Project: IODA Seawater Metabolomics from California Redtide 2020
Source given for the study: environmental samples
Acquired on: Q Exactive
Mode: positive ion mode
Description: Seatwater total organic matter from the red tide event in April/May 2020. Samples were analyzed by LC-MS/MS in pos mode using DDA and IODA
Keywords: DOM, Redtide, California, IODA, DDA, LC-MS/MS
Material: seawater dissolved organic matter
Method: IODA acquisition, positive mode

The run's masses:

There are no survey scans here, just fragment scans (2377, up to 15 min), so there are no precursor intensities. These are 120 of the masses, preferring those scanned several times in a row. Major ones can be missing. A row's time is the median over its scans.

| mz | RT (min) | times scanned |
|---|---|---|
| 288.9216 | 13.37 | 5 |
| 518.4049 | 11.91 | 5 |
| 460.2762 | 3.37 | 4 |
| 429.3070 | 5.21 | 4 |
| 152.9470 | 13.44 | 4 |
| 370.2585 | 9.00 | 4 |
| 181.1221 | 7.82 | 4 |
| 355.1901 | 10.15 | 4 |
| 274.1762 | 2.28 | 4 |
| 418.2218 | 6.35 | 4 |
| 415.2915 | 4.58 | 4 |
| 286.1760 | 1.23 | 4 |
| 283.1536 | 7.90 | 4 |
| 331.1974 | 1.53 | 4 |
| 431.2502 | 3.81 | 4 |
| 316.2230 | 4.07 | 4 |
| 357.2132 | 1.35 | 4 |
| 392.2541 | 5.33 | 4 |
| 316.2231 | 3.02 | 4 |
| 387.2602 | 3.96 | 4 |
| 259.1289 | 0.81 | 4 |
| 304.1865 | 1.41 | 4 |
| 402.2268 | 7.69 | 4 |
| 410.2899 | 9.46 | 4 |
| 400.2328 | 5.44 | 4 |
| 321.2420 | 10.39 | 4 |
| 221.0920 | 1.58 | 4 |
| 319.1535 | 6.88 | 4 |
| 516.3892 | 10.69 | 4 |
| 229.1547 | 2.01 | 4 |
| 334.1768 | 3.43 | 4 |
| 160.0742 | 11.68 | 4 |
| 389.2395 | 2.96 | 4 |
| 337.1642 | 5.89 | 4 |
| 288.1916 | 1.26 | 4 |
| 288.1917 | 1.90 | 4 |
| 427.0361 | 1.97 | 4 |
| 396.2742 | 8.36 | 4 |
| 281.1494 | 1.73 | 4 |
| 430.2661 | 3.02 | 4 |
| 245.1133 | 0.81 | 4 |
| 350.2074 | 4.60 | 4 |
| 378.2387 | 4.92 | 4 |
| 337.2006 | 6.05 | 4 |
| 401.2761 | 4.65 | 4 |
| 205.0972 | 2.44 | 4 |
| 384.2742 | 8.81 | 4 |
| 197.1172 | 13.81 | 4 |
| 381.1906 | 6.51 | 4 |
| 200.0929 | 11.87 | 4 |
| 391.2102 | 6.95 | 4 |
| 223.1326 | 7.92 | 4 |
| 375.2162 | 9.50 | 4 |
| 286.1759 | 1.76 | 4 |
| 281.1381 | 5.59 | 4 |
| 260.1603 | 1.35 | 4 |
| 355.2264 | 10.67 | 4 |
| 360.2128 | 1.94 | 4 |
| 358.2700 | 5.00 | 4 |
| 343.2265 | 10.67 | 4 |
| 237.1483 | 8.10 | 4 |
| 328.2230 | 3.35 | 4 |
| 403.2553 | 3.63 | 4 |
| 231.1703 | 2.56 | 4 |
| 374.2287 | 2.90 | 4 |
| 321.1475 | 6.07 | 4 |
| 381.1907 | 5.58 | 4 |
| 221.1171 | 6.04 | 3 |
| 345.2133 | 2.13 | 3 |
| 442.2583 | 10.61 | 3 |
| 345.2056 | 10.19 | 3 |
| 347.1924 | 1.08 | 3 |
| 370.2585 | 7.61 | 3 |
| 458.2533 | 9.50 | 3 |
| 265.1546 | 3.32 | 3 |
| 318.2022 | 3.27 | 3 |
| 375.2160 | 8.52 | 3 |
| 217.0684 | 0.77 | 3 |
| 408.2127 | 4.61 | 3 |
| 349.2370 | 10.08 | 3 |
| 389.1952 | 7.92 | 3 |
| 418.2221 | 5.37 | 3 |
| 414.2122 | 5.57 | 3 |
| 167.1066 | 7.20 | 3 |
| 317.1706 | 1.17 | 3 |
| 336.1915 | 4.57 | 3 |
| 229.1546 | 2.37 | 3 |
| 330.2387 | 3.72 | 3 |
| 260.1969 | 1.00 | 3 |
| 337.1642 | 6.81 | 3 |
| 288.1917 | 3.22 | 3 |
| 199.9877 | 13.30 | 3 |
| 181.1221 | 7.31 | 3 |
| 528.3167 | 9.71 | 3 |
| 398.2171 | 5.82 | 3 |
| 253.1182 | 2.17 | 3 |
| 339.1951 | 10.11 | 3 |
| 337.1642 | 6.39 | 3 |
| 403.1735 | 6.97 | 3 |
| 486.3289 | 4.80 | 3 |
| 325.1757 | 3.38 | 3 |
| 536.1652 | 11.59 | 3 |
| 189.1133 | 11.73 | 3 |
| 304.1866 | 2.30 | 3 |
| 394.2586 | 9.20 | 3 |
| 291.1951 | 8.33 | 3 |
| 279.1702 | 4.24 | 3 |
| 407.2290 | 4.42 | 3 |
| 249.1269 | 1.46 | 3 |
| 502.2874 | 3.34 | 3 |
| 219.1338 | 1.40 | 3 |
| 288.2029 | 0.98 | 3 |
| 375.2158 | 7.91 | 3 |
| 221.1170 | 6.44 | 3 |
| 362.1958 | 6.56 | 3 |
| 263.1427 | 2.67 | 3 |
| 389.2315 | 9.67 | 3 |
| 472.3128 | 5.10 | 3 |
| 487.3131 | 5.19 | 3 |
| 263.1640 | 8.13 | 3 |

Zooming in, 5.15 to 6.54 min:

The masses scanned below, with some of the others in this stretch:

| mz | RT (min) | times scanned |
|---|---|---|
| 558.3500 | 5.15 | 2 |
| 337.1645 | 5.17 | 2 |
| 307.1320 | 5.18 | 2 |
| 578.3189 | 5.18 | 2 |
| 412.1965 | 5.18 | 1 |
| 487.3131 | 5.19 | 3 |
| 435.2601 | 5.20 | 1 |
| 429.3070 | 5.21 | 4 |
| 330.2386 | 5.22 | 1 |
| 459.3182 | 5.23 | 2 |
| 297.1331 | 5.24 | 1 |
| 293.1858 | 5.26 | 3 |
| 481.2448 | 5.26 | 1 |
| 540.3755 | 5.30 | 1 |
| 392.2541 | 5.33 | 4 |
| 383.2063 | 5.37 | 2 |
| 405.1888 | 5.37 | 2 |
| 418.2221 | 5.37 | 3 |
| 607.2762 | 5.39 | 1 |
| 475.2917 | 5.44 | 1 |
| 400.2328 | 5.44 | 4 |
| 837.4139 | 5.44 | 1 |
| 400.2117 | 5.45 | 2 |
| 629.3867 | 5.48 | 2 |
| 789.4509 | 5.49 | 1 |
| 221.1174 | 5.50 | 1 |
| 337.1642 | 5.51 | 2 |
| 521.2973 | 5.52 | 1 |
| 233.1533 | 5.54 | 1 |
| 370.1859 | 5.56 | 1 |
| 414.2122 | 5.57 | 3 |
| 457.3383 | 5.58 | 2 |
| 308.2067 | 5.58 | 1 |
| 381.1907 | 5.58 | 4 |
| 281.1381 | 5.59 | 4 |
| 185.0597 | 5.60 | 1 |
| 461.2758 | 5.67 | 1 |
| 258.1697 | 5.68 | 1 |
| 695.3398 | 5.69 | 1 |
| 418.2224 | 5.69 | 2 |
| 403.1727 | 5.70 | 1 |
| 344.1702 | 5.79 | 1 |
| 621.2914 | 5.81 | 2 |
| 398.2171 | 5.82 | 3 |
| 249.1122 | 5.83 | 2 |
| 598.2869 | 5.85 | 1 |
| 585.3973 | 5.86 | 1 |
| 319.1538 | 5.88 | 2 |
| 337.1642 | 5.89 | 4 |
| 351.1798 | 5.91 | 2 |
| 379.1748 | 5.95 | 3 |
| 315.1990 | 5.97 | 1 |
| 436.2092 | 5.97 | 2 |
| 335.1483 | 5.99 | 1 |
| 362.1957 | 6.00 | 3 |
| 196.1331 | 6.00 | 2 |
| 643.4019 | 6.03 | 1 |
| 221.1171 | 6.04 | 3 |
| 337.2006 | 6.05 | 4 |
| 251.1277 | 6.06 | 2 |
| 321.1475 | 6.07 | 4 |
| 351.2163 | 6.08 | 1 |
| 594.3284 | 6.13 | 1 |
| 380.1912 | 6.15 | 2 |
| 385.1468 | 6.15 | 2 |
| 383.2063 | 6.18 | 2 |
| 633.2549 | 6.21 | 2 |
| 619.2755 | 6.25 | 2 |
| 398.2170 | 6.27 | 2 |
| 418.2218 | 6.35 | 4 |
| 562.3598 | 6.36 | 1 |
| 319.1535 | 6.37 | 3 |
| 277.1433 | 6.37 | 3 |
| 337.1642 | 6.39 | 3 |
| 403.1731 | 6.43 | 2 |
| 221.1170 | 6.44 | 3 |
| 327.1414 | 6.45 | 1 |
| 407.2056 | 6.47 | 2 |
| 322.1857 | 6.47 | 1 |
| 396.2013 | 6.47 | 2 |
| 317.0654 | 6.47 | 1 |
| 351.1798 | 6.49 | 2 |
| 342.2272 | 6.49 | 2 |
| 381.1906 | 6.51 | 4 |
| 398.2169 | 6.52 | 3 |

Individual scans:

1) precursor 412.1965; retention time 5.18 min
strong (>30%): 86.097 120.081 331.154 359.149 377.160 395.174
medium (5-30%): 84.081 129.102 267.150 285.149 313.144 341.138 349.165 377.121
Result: Tentative composition C20H30NO8+.
Assigned peaks: m/z 285.149 C18H21O3+; m/z 313.144 C19H21O4+; m/z 331.154 C19H23O5+; m/z 341.138 C20H21O5+; m/z 349.165 C19H25O6+ (CH5NO2 lost); m/z 359.149 C20H23O6+ (2 H2O + NH3 lost); m/z 377.160 C20H25O7+ (H2O + NH3 lost)

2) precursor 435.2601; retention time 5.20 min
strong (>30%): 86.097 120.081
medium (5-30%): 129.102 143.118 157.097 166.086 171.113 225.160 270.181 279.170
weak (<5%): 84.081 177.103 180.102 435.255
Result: C22H35N4O5+; most likely C22H34N4O5 as [M+H]+. No structure assigned. Likely class: Polypeptides.
Assigned peaks: m/z 84.081 C5H10N+; m/z 86.097 C5H12N+; m/z 120.081 C8H10N+; m/z 129.102 C6H13N2O+; m/z 143.118 C7H15N2O+; m/z 157.097 C7H13N2O2+; m/z 166.086 C9H12NO2+; m/z 171.113 C8H15N2O2+; m/z 180.102 C10H14NO2+; m/z 225.160 C12H21N2O2+; m/z 270.181 C13H24N3O3+; m/z 279.170 C15H23N2O3+
Ranked candidates for C22H34N4O5 [M+H]+: CC(C)CC(NC(=O)CNC(=O)C(N)C(C)C)C(=O)NC(Cc1ccccc1)C(=O)O (in silico), p=0.14; something else, p=0.86

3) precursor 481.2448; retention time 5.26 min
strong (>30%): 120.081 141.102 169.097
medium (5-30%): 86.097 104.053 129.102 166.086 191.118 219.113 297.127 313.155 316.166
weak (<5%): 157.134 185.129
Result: C26H33N4O5+; most likely C26H32N4O5 as [M+H]+. No structure assigned.
Assigned peaks: m/z 86.097 C5H12N+; m/z 120.081 C8H10N+; m/z 129.102 C6H13N2O+; m/z 141.102 C7H13N2O+; m/z 157.134 C8H17N2O+; m/z 166.086 C9H12NO2+; m/z 169.097 C8H13N2O2+; m/z 185.129 C9H17N2O2+; m/z 191.118 C11H15N2O+; m/z 219.113 C12H15N2O2+; m/z 313.155 C18H21N2O3+; m/z 316.166 C17H22N3O3+
Ranked candidates for C26H32N4O5 [M+H]+: CC(NC(=O)C1CCCN1)C(=O)NC(Cc1ccccc1)C(=O)NC(Cc1ccccc1)C(=O)O (in silico), p=0.22; something else, p=0.78

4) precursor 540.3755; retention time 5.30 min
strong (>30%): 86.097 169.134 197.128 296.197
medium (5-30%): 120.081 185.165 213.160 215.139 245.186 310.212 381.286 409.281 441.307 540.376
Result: C27H50N5O6+; most likely C27H49N5O6 as [M+H]+. No structure assigned. Likely class: Polypeptides.
Assigned peaks: m/z 86.097 C5H12N+; m/z 120.081 C8H10N+; m/z 169.134 C9H17N2O+; m/z 185.165 C10H21N2O+; m/z 197.128 C10H17N2O2+; m/z 213.160 C11H21N2O2+; m/z 215.139 C10H19N2O3+; m/z 245.186 C12H25N2O3+; m/z 296.197 C15H26N3O3+; m/z 310.212 C16H28N3O3+; m/z 381.286 C20H37N4O3+; m/z 409.281 C21H37N4O4+; m/z 441.307 C22H41N4O5+ (C5H9NO lost); m/z 540.376 C27H50N5O6+ precursor

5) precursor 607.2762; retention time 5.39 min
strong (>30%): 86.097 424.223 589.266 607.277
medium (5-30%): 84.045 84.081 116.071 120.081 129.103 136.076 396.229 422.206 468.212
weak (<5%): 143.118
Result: C32H39N4O8+; most likely C32H38N4O8 as [M+H]+. No structure assigned.
Assigned peaks: m/z 84.045 C4H6NO+; m/z 84.081 C5H10N+; m/z 86.097 C5H12N+; m/z 116.071 C5H10NO2+; m/z 120.081 C8H10N+; m/z 129.103 C6H13N2O+; m/z 136.076 C8H10NO+; m/z 143.118 C7H15N2O+; m/z 396.229 C23H30N3O3+; m/z 422.206 C21H30N2O7+•; m/z 424.223 C24H30N3O4+; m/z 468.212 C25H30N3O6+; m/z 589.266 C32H37N4O7+ (H2O lost); m/z 607.277 C32H39N4O8+ precursor

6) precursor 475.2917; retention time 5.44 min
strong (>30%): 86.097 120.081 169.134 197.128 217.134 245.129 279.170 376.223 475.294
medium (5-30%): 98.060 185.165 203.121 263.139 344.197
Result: C25H39N4O5+; most likely C25H38N4O5 as [M+H]+. No structure assigned.
Assigned peaks: m/z 86.097 C5H12N+; m/z 98.060 C5H8NO+; m/z 120.081 C8H10N+; m/z 169.134 C9H17N2O+; m/z 185.165 C10H21N2O+; m/z 197.128 C10H17N2O2+; m/z 217.134 C13H17N2O+; m/z 245.129 C14H17N2O2+; m/z 263.139 C14H19N2O3+; m/z 279.170 C15H23N2O3+; m/z 344.197 C19H26N3O3+; m/z 376.223 C20H30N3O4+ (C5H9NO lost); m/z 475.294 C25H39N4O5+ precursor

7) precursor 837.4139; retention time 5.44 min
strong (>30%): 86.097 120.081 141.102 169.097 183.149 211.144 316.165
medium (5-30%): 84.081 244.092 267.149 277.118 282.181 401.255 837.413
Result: C41H57N8O11+; most likely C41H56N8O11 as [M+H]+. No structure assigned.
Assigned peaks: m/z 84.081 C5H10N+; m/z 86.097 C5H12N+; m/z 120.081 C8H10N+; m/z 141.102 C7H13N2O+; m/z 169.097 C8H13N2O2+; m/z 183.149 C10H19N2O+; m/z 211.144 C11H19N2O2+; m/z 244.092 C9H14N3O5+; m/z 267.149 C17H19N2O+; m/z 277.118 C14H17N2O4+; m/z 282.181 C14H24N3O3+; m/z 316.165 C17H22N3O3+; m/z 837.413 C41H57N8O11+ precursor

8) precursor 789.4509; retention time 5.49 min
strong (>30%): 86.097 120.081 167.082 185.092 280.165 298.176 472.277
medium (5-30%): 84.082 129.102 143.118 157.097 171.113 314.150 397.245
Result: C38H61N8O10+; most likely C38H60N8O10 as [M+H]+. No structure assigned. Likely class: Polypeptides.
Assigned peaks: m/z 84.082 C5H10N+; m/z 86.097 C5H12N+; m/z 120.081 C8H10N+; m/z 129.102 C6H13N2O+; m/z 143.118 C7H15N2O+; m/z 157.097 C7H13N2O2+; m/z 167.082 C8H11N2O2+; m/z 171.113 C8H15N2O2+; m/z 185.092 C8H13N2O3+; m/z 280.165 C14H22N3O3+; m/z 298.176 C14H24N3O4+; m/z 314.150 C17H20N3O3+; m/z 472.277 C21H38N5O7+

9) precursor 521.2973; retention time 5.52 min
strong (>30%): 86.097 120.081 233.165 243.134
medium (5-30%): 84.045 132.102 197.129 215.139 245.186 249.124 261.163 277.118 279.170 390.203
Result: C26H41N4O7+; most likely C26H40N4O7 as [M+H]+. No structure assigned.
Assigned peaks: m/z 84.045 C4H6NO+; m/z 86.097 C5H12N+; m/z 120.081 C8H10N+; m/z 132.102 C6H14NO2+; m/z 197.129 C10H17N2O2+; m/z 215.139 C10H19N2O3+; m/z 233.165 C14H21N2O+; m/z 243.134 C11H19N2O4+; m/z 245.186 C12H25N2O3+; m/z 249.124 C13H17N2O3+; m/z 277.118 C14H17N2O4+; m/z 279.170 C15H23N2O3+; m/z 390.203 C20H28N3O5+

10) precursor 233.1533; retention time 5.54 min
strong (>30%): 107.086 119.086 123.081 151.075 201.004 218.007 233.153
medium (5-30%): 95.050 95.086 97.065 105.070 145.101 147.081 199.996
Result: The ion is C15H21O2+. Likely class: Prenol lipids.
Assigned peaks: m/z 95.050 C6H7O+; m/z 95.086 C7H11+; m/z 97.065 C6H9O+; m/z 105.070 C8H9+; m/z 107.086 C8H11+; m/z 119.086 C9H11+; m/z 123.081 C8H11O+; m/z 147.081 C10H11O+ (C5H10O lost); m/z 151.075 C9H11O2+ (C6H10 lost); m/z 233.153 C15H21O2+ precursor

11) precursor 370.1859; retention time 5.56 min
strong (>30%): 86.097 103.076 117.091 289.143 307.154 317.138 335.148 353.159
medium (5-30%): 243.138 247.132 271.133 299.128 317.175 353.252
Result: The ion is C18H28NO7+.
Assigned peaks: m/z 103.076 C5H11O2+; m/z 117.091 C6H13O2+; m/z 243.138 C16H19O2+; m/z 247.132 C15H19O3+; m/z 271.133 C17H19O3+; m/z 289.143 C17H21O4+; m/z 299.128 C18H19O4+; m/z 307.154 C17H23O5+ (CH5NO2 lost); m/z 317.138 C18H21O5+ (2 H2O + NH3 lost); m/z 335.148 C18H23O6+ (H2O + NH3 lost); m/z 353.159 C18H25O7+ (NH3 lost)

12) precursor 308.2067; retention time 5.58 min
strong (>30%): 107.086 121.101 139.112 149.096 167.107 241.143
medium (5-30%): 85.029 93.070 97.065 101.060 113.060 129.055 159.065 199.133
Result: C14H30NO6+; most likely C14H26O6 as [M+NH4]+. No structure assigned.
Assigned peaks: m/z 85.029 C4H5O2+; m/z 93.070 C7H9+; m/z 97.065 C6H9O+; m/z 101.060 C5H9O2+; m/z 107.086 C8H11+; m/z 113.060 C6H9O2+; m/z 129.055 C6H9O3+; m/z 139.112 C9H15O+; m/z 149.096 C10H13O+; m/z 159.065 C7H11O4+; m/z 167.107 C10H15O2+; m/z 199.133 C11H19O3+; m/z 241.143 C13H21O4+

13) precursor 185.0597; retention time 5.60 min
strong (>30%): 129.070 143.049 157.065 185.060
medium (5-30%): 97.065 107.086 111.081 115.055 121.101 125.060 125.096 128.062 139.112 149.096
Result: The ion is C12H9O2+.
Assigned peaks: m/z 115.055 C9H7+ (C3H2O2 lost); m/z 128.062 C10H8+•; m/z 129.070 C10H9+ (C2O2 lost); m/z 143.049 C10H7O+ (C2H2O lost); m/z 157.065 C11H9O+ (CO lost); m/z 185.060 C12H9O2+ precursor

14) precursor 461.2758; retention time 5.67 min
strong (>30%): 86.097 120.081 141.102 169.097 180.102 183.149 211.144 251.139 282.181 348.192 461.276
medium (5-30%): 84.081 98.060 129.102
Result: C24H37N4O5+; most likely C24H36N4O5 as [M+H]+. No structure assigned. Likely class: Polypeptides.
Assigned peaks: m/z 84.081 C5H10N+; m/z 86.097 C5H12N+; m/z 98.060 C5H8NO+; m/z 120.081 C8H10N+; m/z 129.102 C6H13N2O+; m/z 141.102 C7H13N2O+; m/z 169.097 C8H13N2O2+; m/z 180.102 C10H14NO2+; m/z 183.149 C10H19N2O+; m/z 211.144 C11H19N2O2+; m/z 251.139 C13H19N2O3+; m/z 282.181 C14H24N3O3+; m/z 348.192 C18H26N3O4+; m/z 461.276 C24H37N4O5+ precursor
Ranked candidates for C24H36N4O5 [M+H]+: COC(=O)C(Cc1ccccc1)NC(=O)C(C)NC(=O)C1CCCN1C(=O)C(N)CC(C)C (in silico), p=0.10; CCC(C)C(N)C(=O)N1CCCC1C(=O)NC(C)C(=O)NC(Cc1ccccc1)C(=O)OC (in silico), p=0.05; something else, p=0.85

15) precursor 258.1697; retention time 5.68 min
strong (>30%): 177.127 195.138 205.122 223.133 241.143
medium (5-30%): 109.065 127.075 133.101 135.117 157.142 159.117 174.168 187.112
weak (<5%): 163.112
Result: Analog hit: 3-[4-methyl-1-(2-methylpropanoyl)-3-oxocyclohexyl]butanoic acid | CC(C)C(=O)C1(C(C)CC(=O)O)CCC(C)C(=O)C1 | [M+NH4]+ | delta -28.0313 | -C2H4. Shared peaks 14, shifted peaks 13. So [M+NH4]+ of C13H20O4. The link is tentative.
Assigned peaks: m/z 109.065 C7H9O+; m/z 135.117 C10H15+; m/z 159.117 C12H15+; m/z 163.112 C11H15O+; m/z 177.127 C12H17O+; m/z 187.112 C13H15O+; m/z 195.138 C12H19O2+ (CH5NO2 lost); m/z 205.122 C13H17O2+ (2 H2O + NH3 lost); m/z 223.133 C13H19O3+ (H2O + NH3 lost); m/z 241.143 C13H21O4+ (NH3 lost)

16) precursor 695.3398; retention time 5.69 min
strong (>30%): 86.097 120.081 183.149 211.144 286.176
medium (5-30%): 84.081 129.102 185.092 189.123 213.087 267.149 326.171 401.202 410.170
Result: C35H47N6O9+; most likely C35H46N6O9 as [M+H]+. No structure assigned.
Assigned peaks: m/z 84.081 C5H10N+; m/z 86.097 C5H12N+; m/z 120.081 C8H10N+; m/z 129.102 C6H13N2O+; m/z 183.149 C10H19N2O+; m/z 185.092 C8H13N2O3+; m/z 189.123 C8H17N2O3+; m/z 211.144 C11H19N2O2+; m/z 213.087 C9H13N2O4+; m/z 267.149 C17H19N2O+; m/z 286.176 C13H24N3O4+; m/z 326.171 C15H24N3O5+; m/z 401.202 C17H29N4O7+
Ranked candidates for C35H46N6O9 [M+H]+: CC(C)CC(NC(=O)C1CCCN1C(=O)C(CC(=O)O)NC(=O)C(Cc1ccccc1)NC(=O)C(N)Cc1ccccc1)C(=O)NCC(=O)O (in silico), p=0.09; CCC(C)C(NC(=O)C1CCCN1C(=O)C(CC(=O)O)NC(=O)C(Cc1ccccc1)NC(=O)C(N)Cc1ccccc1)C(=O)NCC(=O)O (in silico), p=0.03; something else, p=0.88

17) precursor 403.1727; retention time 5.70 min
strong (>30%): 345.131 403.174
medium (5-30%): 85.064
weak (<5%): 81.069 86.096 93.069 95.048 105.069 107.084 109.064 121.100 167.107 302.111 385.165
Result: C20H28NaO7+; most likely C20H28O7 as [M+Na]+. No structure assigned. This ion alone may not settle the call.
Assigned peaks: m/z 85.064 C5H9O+; m/z 167.107 C10H15O2+; m/z 345.131 C17H22NaO6+ (C3H6O lost); m/z 403.174 C20H28NaO7+ precursor

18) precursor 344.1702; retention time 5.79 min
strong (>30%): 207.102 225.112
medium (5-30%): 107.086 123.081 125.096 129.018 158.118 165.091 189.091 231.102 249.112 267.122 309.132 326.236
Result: The ion is C16H26NO7+.
Assigned peaks: m/z 107.086 C8H11+; m/z 123.081 C8H11O+; m/z 125.096 C8H13O+; m/z 129.018 C5H5O4+; m/z 158.118 C8H16NO2+; m/z 165.091 C10H13O2+; m/z 189.091 C12H13O2+; m/z 207.102 C12H15O3+; m/z 225.112 C12H17O4+; m/z 231.102 C14H15O3+; m/z 249.112 C14H17O4+; m/z 267.122 C14H19O5+ (C2H7NO2 lost); m/z 309.132 C16H21O6+ (H2O + NH3 lost)

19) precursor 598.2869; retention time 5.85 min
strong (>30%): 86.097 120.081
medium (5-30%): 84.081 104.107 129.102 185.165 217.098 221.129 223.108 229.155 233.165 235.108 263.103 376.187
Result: C30H40N5O8+; most likely C30H39N5O8 as [M+H]+. No structure assigned. Likely class: Polypeptides.
Assigned peaks: m/z 84.081 C5H10N+; m/z 86.097 C5H12N+; m/z 104.107 C5H14NO+; m/z 120.081 C8H10N+; m/z 129.102 C6H13N2O+; m/z 185.165 C10H21N2O+; m/z 217.098 C12H13N2O2+; m/z 221.129 C12H17N2O2+; m/z 223.108 C11H15N2O3+; m/z 229.155 C11H21N2O3+; m/z 233.165 C14H21N2O+; m/z 235.108 C12H15N2O3+; m/z 263.103 C13H15N2O4+; m/z 376.187 C19H26N3O5+

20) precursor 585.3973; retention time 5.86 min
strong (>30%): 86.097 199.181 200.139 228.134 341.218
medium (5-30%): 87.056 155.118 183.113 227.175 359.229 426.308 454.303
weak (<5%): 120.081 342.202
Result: C28H53N6O7+; most likely C28H52N6O7 as [M+H]+. No structure assigned.
Assigned peaks: m/z 86.097 C5H12N+; m/z 87.056 C3H7N2O+; m/z 120.081 C8H10N+; m/z 155.118 C8H15N2O+; m/z 183.113 C9H15N2O2+; m/z 199.181 C11H23N2O+; m/z 200.139 C9H18N3O2+; m/z 227.175 C12H23N2O2+; m/z 228.134 C10H18N3O3+; m/z 341.218 C16H29N4O4+; m/z 359.229 C16H31N4O5+; m/z 426.308 C21H40N5O4+; m/z 454.303 C22H40N5O5+

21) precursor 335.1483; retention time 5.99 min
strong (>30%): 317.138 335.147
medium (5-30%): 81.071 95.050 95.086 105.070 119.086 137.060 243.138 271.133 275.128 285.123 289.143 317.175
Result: The ion is C18H23O6+.
Assigned peaks: m/z 81.071 C6H9+; m/z 95.050 C6H7O+; m/z 95.086 C7H11+; m/z 105.070 C8H9+; m/z 119.086 C9H11+; m/z 137.060 C8H9O2+; m/z 243.138 C16H19O2+ (C2H4O4 lost); m/z 271.133 C17H19O3+ (CH2O2 + H2O lost); m/z 275.128 C16H19O4+ (C2H4O2 lost); m/z 289.143 C17H21O4+ (CH2O2 lost); m/z 317.138 C18H21O5+ (H2O lost); m/z 335.147 C18H23O6+ precursor

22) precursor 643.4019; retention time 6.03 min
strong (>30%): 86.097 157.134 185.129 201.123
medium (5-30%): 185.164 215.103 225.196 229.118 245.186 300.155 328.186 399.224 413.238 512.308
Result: C30H55N6O9+; most likely C30H54N6O9 as [M+H]+. No structure assigned.
Assigned peaks: m/z 86.097 C5H12N+; m/z 157.134 C8H17N2O+; m/z 185.129 C9H17N2O2+; m/z 185.164 C10H21N2O+; m/z 201.123 C9H17N2O3+; m/z 215.103 C9H15N2O4+; m/z 225.196 C13H25N2O+; m/z 229.118 C10H17N2O4+; m/z 245.186 C12H25N2O3+; m/z 300.155 C13H22N3O5+; m/z 328.186 C15H26N3O5+; m/z 399.224 C18H31N4O6+; m/z 512.308 C24H42N5O7+

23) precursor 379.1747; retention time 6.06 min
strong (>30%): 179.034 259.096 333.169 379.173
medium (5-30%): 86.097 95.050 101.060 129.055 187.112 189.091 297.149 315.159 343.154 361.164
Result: Formula only (level 4): C20H26O7, [M+H]+.
Assigned peaks: m/z 95.050 C6H7O+; m/z 101.060 C5H9O2+; m/z 129.055 C6H9O3+; m/z 179.034 C9H7O4+; m/z 187.112 C13H15O+; m/z 189.091 C12H13O2+; m/z 259.096 C15H15O4+; m/z 297.149 C19H21O3+; m/z 315.159 C19H23O4+ (CH2O2 + H2O lost); m/z 333.169 C19H25O5+ (CH2O2 lost); m/z 343.154 C20H23O5+ (2 H2O lost); m/z 361.164 C20H25O6+ (H2O lost); m/z 379.173 C20H27O7+ precursor

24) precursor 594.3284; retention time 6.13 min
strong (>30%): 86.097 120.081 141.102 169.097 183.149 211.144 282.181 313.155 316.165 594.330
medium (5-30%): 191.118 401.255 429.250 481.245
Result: C32H44N5O6+; most likely C32H43N5O6 as [M+H]+. No structure assigned.
Assigned peaks: m/z 86.097 C5H12N+; m/z 120.081 C8H10N+; m/z 141.102 C7H13N2O+; m/z 169.097 C8H13N2O2+; m/z 183.149 C10H19N2O+; m/z 191.118 C11H15N2O+; m/z 211.144 C11H19N2O2+; m/z 282.181 C14H24N3O3+; m/z 313.155 C18H21N2O3+; m/z 316.165 C17H22N3O3+; m/z 401.255 C22H33N4O3+; m/z 429.250 C23H33N4O4+; m/z 481.245 C26H33N4O5+; m/z 594.330 C32H44N5O6+ precursor

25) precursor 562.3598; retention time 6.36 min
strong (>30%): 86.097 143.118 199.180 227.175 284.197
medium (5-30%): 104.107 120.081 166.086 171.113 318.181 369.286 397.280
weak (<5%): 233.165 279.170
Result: C29H48N5O6+; most likely C29H47N5O6 as [M+H]+. No structure assigned. Likely class: Polypeptides.
Assigned peaks: m/z 86.097 C5H12N+; m/z 104.107 C5H14NO+; m/z 120.081 C8H10N+; m/z 143.118 C7H15N2O+; m/z 166.086 C9H12NO2+; m/z 171.113 C8H15N2O2+; m/z 199.180 C11H23N2O+; m/z 227.175 C12H23N2O2+; m/z 279.170 C15H23N2O3+; m/z 284.197 C14H26N3O3+; m/z 318.181 C17H24N3O3+; m/z 369.286 C19H37N4O3+; m/z 397.280 C20H37N4O4+
Ranked candidates for C29H47N5O6 [M+H]+: CC(C)CC(N)C(=O)NC(CC(C)C)C(=O)NCC(=O)NC(CC(C)C)C(=O)NC(Cc1ccccc1)C(=O)O (in silico), p=0.08; CCC(C)C(N)C(=O)NC(CC(C)C)C(=O)NCC(=O)NC(CC(C)C)C(=O)NC(Cc1ccccc1)C(=O)O (in silico), p=0.03; something else, p=0.89

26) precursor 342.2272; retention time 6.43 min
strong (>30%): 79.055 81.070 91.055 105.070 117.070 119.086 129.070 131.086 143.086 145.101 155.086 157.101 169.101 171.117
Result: C18H32NO5+; most likely C18H28O5 as [M+NH4]+. No structure assigned.
Assigned peaks: m/z 79.055 C6H7+; m/z 81.070 C6H9+; m/z 91.055 C7H7+; m/z 105.070 C8H9+; m/z 117.070 C9H9+; m/z 119.086 C9H11+; m/z 129.070 C10H9+; m/z 131.086 C10H11+; m/z 143.086 C11H11+; m/z 155.086 C12H11+; m/z 157.101 C12H13+; m/z 169.101 C13H13+; m/z 171.117 C13H15+

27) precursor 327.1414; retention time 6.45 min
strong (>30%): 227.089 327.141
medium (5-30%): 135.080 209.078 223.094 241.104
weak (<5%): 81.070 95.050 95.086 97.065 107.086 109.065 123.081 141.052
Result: C14H24NaO7+; most likely C14H24O7 as [M+Na]+. No structure assigned.
Assigned peaks: m/z 81.070 C6H9+; m/z 95.050 C6H7O+; m/z 95.086 C7H11+; m/z 97.065 C6H9O+; m/z 107.086 C8H11+; m/z 109.065 C7H9O+; m/z 123.081 C8H11O+; m/z 135.080 C9H11O+; m/z 141.052 C5H10NaO3+; m/z 209.078 C9H14NaO4+; m/z 223.094 C10H16NaO4+; m/z 227.089 C9H16NaO5+; m/z 241.104 C10H18NaO5+ (C4H6O2 lost); m/z 327.141 C14H24NaO7+ precursor

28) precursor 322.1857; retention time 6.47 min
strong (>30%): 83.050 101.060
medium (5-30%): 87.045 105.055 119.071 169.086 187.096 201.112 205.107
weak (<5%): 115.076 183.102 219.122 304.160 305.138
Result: Appears at about the same time as scan 27, and together they fit one molecule, C14H24O7, as [M+Na]+ there and [M+NH4]+ here. The ion is then C14H28NO7+.
Assigned peaks: m/z 83.050 C5H7O+; m/z 87.045 C4H7O2+; m/z 101.060 C5H9O2+; m/z 105.055 C4H9O3+; m/z 119.071 C5H11O3+; m/z 169.086 C9H13O3+; m/z 187.096 C9H15O4+; m/z 201.112 C10H17O4+; m/z 205.107 C9H17O5+

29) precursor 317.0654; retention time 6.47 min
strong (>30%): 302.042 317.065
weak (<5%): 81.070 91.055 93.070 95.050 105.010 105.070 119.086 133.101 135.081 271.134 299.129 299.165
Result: The ion is C16H13O7+.
Assigned peaks: m/z 302.042 C15H10O7+•; m/z 317.065 C16H13O7+ precursor

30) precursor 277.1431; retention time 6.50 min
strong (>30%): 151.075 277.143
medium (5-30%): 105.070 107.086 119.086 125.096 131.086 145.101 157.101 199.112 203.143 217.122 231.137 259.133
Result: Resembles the [M+H-H2O]+ spectrum of artemisinin (CC1CCC2C(C)C(=O)OC3OC4(C)CCC1C32OO4, m/z 265.1434); the precursor differs by +C. 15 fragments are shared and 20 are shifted. That gives C16H21O4+. The link is tentative.
Assigned peaks: m/z 105.070 C8H9+; m/z 107.086 C8H11+; m/z 119.086 C9H11+; m/z 131.086 C10H11+; m/z 151.075 C9H11O2+; m/z 157.101 C12H13+; m/z 199.112 C14H15O+ (C2H6O3 lost); m/z 203.143 C14H19O+ (C2H2O3 lost); m/z 217.122 C14H17O2+ (C2H4O2 lost); m/z 231.137 C15H19O2+ (CH2O2 lost); m/z 259.133 C16H19O3+ (H2O lost); m/z 277.143 C16H21O4+ precursor

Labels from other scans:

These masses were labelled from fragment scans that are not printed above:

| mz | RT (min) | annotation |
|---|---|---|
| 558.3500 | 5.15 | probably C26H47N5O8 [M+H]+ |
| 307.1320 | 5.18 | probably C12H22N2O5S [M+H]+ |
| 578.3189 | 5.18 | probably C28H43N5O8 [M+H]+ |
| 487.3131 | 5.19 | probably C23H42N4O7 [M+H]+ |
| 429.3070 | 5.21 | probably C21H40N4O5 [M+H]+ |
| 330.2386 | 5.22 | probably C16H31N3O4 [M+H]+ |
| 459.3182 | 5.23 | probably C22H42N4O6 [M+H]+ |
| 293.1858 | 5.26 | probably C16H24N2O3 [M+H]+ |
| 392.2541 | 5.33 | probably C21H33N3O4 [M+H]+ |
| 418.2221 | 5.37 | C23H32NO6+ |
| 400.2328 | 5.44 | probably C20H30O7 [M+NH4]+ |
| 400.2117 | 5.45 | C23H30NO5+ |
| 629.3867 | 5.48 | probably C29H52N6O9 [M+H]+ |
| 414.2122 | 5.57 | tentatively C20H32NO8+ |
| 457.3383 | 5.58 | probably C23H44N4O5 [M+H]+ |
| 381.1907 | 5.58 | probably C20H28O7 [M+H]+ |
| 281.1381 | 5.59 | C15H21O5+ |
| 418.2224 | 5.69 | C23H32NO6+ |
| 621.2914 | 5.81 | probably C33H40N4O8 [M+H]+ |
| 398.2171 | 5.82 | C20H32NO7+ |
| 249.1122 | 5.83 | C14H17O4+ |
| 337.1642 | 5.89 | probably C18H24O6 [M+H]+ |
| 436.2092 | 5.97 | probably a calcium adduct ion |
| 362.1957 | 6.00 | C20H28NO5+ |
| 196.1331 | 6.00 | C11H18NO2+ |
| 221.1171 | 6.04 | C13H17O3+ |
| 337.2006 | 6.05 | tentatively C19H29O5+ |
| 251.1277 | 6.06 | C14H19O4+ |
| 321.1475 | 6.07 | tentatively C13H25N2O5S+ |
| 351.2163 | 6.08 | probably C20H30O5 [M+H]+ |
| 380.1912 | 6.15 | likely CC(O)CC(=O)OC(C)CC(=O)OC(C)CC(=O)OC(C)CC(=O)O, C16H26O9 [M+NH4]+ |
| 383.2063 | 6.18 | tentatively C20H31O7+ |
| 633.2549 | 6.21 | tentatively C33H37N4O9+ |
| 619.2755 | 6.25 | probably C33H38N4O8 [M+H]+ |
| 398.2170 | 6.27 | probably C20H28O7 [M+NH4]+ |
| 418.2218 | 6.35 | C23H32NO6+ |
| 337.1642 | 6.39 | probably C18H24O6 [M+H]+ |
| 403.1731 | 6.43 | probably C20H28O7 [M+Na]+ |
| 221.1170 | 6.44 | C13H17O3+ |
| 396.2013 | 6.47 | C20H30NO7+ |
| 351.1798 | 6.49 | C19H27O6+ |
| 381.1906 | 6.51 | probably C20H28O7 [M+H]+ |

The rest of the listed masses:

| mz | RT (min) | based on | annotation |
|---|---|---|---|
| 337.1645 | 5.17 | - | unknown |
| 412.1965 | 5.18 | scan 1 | tentatively C20H30NO8+ |
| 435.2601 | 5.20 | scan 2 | probably C22H34N4O5 [M+H]+ |
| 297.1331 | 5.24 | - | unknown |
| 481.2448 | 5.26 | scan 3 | probably C26H32N4O5 [M+H]+ |
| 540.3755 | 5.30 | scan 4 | probably C27H49N5O6 [M+H]+ |
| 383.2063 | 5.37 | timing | probably [M+H]+ of the molecule that gives 400.2328 (C20H30O7) |
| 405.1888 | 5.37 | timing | probably [M+Na]+ of the molecule that gives 400.2328 (C20H30O7) |
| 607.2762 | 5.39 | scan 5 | probably C32H38N4O8 [M+H]+ |
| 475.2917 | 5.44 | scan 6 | probably C25H38N4O5 [M+H]+ |
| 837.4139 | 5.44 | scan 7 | probably C41H56N8O11 [M+H]+ |
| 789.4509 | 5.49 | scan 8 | probably C38H60N8O10 [M+H]+ |
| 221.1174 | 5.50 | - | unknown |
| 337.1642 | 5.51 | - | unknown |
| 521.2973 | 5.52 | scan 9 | probably C26H40N4O7 [M+H]+ |
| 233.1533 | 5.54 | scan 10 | C15H21O2+ |
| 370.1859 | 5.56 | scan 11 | C18H28NO7+ |
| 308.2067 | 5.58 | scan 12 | probably C14H26O6 [M+NH4]+ |
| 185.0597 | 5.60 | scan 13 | C12H9O2+ |
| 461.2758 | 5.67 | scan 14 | probably C24H36N4O5 [M+H]+ |
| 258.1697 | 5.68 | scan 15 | probably C13H20O4 [M+NH4]+ |
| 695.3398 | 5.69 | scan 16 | probably C35H46N6O9 [M+H]+ |
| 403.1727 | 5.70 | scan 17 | probably C20H28O7 [M+Na]+ |
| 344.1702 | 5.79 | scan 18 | C16H26NO7+ |
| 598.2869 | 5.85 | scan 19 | probably C30H39N5O8 [M+H]+ |
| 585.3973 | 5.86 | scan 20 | probably C28H52N6O7 [M+H]+ |
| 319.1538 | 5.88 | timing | probably [M+H-H2O]+ of the molecule that gives 337.1642 (C18H24O6) |
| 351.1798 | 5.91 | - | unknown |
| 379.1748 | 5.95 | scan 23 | probably C20H26O7 [M+H]+ |
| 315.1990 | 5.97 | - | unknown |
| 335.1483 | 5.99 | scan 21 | C18H23O6+ |
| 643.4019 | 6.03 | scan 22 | probably C30H54N6O9 [M+H]+ |
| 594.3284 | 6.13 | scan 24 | probably C32H43N5O6 [M+H]+ |
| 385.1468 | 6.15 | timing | probably [M+Na]+ of the molecule that gives 380.1912 (C16H26O9) |
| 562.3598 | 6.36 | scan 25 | probably C29H47N5O6 [M+H]+ |
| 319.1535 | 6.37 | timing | probably [M+H-H2O]+ of the molecule that gives 337.1642 (C18H24O6) |
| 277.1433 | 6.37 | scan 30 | C16H21O4+ |
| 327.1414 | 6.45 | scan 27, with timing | probably [M+Na]+ of the molecule that gives 322.1857 (C14H24O7) |
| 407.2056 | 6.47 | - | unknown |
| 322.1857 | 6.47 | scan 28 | probably C14H24O7 [M+NH4]+ |
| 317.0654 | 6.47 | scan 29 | C16H13O7+ |
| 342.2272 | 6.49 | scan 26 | probably C18H28O5 [M+NH4]+ |
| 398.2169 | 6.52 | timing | probably [M+NH4]+ of the molecule that gives 381.1906 (C20H28O7) |

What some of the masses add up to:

- At 5.44 min, 3 masses probably come from one molecule, C20H30O7: 400.2328 [M+NH4]+, 383.2063 [M+H]+ and 405.1888 [M+Na]+.
- At 5.89 min, 2 masses probably come from one molecule, C18H24O6: 337.1642 [M+H]+ and 319.1538 [M+H-H2O]+.
- At 6.15 min, 2 masses probably come from one molecule, likely CC(O)CC(=O)OC(C)CC(=O)OC(C)CC(=O)OC(C)CC(=O)O (C16H26O9): 380.1912 [M+NH4]+ and 385.1468 [M+Na]+.
- At 6.39 min, 2 masses probably come from one molecule, C18H24O6: 337.1642 [M+H]+ and 319.1535 [M+H-H2O]+.
- At 6.47 min, 2 masses probably come from one molecule, C14H24O7: 322.1857 [M+NH4]+ and 327.1414 [M+Na]+.
- At 6.51 min, 2 masses probably come from one molecule, C20H28O7: 381.1906 [M+H]+ and 398.2169 [M+NH4]+.